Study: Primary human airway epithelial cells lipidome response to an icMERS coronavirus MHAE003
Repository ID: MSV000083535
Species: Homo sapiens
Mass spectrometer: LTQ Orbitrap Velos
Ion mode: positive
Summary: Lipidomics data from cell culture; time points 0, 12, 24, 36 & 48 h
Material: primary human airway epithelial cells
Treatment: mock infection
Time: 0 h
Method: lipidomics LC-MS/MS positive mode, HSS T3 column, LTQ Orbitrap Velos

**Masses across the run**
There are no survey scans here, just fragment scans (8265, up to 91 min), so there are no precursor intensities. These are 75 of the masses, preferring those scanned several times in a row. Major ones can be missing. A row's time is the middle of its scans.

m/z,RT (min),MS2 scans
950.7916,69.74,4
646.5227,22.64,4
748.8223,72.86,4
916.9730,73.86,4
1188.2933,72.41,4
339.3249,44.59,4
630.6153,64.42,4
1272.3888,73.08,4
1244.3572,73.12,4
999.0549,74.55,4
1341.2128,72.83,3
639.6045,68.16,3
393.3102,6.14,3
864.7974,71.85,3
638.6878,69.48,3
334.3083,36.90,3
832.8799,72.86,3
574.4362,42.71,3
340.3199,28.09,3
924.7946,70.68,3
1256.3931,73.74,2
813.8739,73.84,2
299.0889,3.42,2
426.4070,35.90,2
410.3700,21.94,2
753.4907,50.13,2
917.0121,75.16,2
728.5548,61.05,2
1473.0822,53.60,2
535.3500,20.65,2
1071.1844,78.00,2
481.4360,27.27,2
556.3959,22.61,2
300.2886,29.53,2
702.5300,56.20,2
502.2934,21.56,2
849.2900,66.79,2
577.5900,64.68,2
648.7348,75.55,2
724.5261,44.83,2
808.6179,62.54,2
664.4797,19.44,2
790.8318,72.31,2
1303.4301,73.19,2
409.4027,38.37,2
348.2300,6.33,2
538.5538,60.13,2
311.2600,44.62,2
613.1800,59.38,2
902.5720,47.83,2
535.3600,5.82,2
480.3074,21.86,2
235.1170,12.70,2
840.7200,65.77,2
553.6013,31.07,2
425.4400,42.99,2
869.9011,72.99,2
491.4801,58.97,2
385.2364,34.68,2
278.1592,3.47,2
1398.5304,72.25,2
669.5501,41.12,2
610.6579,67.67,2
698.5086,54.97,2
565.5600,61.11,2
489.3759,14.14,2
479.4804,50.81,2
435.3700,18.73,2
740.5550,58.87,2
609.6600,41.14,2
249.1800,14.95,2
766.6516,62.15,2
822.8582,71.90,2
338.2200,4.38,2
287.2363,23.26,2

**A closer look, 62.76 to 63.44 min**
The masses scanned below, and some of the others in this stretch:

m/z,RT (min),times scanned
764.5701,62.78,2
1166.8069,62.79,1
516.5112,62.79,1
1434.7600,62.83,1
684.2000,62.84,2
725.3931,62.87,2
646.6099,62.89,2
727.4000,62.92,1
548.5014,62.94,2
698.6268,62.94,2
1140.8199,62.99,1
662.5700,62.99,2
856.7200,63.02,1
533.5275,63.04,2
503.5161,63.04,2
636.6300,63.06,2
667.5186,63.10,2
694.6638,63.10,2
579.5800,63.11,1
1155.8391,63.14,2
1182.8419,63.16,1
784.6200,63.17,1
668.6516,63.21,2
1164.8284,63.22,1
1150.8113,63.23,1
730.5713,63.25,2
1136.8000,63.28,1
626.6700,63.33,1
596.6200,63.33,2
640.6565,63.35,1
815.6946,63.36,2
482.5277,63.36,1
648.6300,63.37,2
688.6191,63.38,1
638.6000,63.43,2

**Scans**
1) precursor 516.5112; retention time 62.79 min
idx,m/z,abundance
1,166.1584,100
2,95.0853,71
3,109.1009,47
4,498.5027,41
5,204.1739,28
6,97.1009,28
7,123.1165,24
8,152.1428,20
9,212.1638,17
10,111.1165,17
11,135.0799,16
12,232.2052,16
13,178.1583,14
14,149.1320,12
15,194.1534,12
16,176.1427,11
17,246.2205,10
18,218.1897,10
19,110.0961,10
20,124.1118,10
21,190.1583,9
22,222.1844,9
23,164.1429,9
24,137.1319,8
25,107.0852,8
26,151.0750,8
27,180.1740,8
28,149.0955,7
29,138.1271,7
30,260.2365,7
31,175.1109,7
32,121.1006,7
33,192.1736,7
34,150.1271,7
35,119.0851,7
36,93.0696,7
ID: Tentative composition C35H66NO+. Confidence 0.57.
Peak formulas, by exact mass: 498.5027 C35H64N+; 260.2365 C18H30N+; 246.2205 C17H28N+; 232.2052 C16H26N+; 222.1844 C14H24NO+; 218.1897 C15H24N+; 204.1739 C14H22N+; 194.1534 C12H20NO+; 192.1736 C13H22N+; 190.1583 C13H20N+; 180.1740 C12H22N+; 178.1583 C12H20N+; 176.1427 C12H18N+; 175.1109 C12H15O+; 166.1584 C11H20N+; 164.1429 C11H18N+; 152.1428 C10H18N+; 150.1271 C10H16N+; 149.1320 C11H17+; 149.0955 C10H13O+; 138.1271 C9H16N+; 137.1319 C10H17+; 135.0799 C9H11O+; 124.1118 C8H14N+; 123.1165 C9H15+; 121.1006 C9H13+; 119.0851 C9H11+; 111.1165 C8H15+; 110.0961 C7H12N+; 109.1009 C8H13+; 107.0852 C8H11+; 97.1009 C7H13+; 95.0853 C7H11+; 93.0696 C7H9+

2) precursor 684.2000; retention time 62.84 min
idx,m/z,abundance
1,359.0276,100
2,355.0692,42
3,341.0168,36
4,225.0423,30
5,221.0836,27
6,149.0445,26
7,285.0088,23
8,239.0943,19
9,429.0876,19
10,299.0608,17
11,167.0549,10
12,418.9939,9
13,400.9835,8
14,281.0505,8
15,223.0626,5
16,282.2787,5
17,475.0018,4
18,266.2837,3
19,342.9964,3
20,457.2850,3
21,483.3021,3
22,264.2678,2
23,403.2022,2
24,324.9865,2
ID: Reads as siloxane background ion. Confidence 0.95.

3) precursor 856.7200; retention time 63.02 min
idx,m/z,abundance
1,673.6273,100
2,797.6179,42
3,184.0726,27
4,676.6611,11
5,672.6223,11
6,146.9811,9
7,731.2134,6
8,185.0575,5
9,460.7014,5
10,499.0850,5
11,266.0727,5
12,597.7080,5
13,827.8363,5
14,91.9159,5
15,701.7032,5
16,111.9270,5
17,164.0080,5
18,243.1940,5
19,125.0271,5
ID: Tentative composition C49H99N3O6P+. This ion alone may not settle the call. Confidence 0.58.
Peak formulas, by exact mass: 243.1940 C14H27O3+; 185.0575 C5H14O5P+; 184.0726 C5H15NO4P+

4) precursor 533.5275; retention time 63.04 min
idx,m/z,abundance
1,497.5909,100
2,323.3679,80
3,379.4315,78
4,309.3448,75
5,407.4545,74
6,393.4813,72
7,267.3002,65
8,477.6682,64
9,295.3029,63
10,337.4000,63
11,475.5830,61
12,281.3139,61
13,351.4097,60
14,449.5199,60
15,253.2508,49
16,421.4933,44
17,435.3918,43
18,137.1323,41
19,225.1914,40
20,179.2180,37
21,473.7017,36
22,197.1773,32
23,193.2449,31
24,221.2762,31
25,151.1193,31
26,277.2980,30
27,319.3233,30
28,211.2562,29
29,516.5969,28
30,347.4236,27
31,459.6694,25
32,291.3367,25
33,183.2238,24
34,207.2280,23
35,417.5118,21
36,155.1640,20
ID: Tentative composition C36H69O2+.

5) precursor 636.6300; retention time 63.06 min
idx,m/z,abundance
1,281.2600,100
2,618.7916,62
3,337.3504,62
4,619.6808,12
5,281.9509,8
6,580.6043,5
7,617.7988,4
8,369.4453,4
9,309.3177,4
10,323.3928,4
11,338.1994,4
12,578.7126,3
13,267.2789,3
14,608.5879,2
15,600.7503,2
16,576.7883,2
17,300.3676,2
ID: The ion is C41H82NO3+. This scan alone may not settle the call.

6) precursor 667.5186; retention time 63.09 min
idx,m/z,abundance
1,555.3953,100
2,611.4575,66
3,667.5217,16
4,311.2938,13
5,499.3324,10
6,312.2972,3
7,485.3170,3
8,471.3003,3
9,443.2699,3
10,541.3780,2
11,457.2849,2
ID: Tentative composition C43H72O3P+. Confidence 0.51.
Peak formulas, by exact mass: 667.5217 C43H72O3P+ (precursor); 611.4575 C39H64O3P+; 555.3953 C35H56O3P+; 499.3324 C31H48O3P+

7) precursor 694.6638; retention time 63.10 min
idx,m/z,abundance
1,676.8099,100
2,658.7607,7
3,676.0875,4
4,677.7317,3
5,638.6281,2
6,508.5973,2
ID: Reads as inorganic or metal-containing ion. Confidence 0.65.

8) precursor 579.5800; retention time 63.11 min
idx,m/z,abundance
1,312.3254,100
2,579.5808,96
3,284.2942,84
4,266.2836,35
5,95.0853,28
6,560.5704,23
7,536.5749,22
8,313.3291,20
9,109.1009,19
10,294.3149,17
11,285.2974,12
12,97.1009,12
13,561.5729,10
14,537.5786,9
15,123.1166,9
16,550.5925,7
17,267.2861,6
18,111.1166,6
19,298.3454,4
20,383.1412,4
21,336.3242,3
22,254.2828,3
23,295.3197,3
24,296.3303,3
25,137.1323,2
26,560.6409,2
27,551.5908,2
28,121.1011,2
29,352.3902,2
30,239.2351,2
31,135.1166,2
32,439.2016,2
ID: Ion C37H75N2O2+, likely [M+H]+ of C37H74N2O2; structure open. Confidence 0.81.
Peak formulas, by exact mass: 579.5808 C37H75N2O2+ (precursor); 536.5749 C36H74NO+; 312.3254 C20H42NO+; 298.3454 C20H44N+; 294.3149 C20H40N+; 284.2942 C18H38NO+; 266.2836 C18H36N+; 123.1166 C9H15+; 111.1166 C8H15+; 109.1009 C8H13+; 97.1009 C7H13+; 95.0853 C7H11+
Chance of each structure for C37H74N2O2 [M+H]+: 38% N-[(octadecanoylamino)methyl]octadecanamide, CCCCCCCCCCCCCCCCCC(=O)NCNC(=O)CCCCCCCCCCCCCCCCC; 62% not listed

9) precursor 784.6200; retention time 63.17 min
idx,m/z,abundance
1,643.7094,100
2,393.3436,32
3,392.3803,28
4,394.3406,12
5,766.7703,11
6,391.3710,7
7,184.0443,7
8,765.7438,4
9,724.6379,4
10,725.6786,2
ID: Tentative composition C45H87NO7P+. Some main peaks are unassigned, so the spectrum may be mixed.

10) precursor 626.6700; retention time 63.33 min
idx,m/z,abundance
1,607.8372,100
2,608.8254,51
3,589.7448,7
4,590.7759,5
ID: Reads as inorganic or metal-containing ion. Confidence 0.65.

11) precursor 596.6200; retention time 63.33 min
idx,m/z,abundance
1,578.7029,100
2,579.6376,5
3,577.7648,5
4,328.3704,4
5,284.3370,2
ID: Reads as inorganic or metal-containing ion. Confidence 0.65.

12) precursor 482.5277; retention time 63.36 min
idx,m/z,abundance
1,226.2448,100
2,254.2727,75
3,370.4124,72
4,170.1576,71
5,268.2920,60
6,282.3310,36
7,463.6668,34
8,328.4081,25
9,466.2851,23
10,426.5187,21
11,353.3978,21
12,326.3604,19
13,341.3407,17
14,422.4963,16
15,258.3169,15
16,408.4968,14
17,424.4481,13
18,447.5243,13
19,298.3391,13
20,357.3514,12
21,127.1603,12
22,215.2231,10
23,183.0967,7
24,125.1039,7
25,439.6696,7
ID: The ion is C32H68NO+. This scan alone may not settle the call. Some main peaks are unassigned, so the spectrum may be mixed.

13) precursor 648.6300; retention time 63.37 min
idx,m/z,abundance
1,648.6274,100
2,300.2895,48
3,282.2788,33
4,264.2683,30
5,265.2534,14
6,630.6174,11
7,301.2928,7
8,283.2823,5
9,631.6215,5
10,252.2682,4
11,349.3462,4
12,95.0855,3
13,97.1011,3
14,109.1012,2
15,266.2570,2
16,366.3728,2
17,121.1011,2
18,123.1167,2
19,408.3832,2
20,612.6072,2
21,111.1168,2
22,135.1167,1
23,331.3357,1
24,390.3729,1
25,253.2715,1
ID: Probably Cer 42:1;O3, C42H83NO4, as [M+H-H2O]+. Confidence 0.80.
Peak formulas, by exact mass: 648.6274 C42H82NO3+ (precursor); 630.6174 C42H80NO2+; 366.3728 C24H48NO+; 349.3462 C24H45O+; 300.2895 C18H38NO2+; 282.2788 C18H36NO+; 265.2534 C18H33O+; 264.2683 C18H34N+; 252.2682 C17H34N+; 109.1012 C8H13+; 97.1011 C7H13+; 95.0855 C7H11+

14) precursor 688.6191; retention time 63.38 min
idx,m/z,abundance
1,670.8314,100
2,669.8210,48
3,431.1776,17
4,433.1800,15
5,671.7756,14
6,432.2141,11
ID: Reads as inorganic or metal-containing ion. Confidence 0.65.

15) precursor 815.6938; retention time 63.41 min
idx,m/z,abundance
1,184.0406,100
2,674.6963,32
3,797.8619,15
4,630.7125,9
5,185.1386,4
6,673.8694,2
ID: Tentative composition C47H96N2O6P+. This scan alone may not settle the call.

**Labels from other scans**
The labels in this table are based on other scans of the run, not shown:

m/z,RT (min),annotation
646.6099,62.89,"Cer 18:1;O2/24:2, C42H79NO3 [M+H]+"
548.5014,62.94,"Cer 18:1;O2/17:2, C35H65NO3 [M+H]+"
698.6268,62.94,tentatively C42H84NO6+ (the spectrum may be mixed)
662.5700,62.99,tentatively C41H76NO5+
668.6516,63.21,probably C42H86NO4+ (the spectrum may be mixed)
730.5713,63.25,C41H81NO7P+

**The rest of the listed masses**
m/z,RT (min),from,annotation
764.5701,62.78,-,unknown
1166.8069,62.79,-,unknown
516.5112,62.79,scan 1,tentatively C35H66NO+
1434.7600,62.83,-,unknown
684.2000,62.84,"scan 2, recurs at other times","probably a siloxane background ion (perhaps background, or a peak's tail)"
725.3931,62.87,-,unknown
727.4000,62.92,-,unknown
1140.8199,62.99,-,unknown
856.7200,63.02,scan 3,tentatively C49H99N3O6P+
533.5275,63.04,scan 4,tentatively C36H69O2+
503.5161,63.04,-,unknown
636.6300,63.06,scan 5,probably C41H82NO3+
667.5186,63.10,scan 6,tentatively C43H72O3P+
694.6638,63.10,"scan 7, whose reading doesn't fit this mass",unknown
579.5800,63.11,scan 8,probably C37H74N2O2 [M+H]+
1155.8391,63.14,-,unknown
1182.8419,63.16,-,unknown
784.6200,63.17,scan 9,tentatively C45H87NO7P+ (the spectrum may be mixed)
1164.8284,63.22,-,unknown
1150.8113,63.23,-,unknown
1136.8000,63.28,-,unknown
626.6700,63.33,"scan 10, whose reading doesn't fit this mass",unknown
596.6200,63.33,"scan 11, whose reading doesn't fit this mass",unknown
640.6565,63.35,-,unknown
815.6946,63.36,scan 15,tentatively C47H96N2O6P+
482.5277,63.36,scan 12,probably C32H68NO+ (the spectrum may be mixed)
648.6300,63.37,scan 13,"likely Cer 42:1;O3, C42H83NO4 [M+H-H2O]+"
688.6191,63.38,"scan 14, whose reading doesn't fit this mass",unknown
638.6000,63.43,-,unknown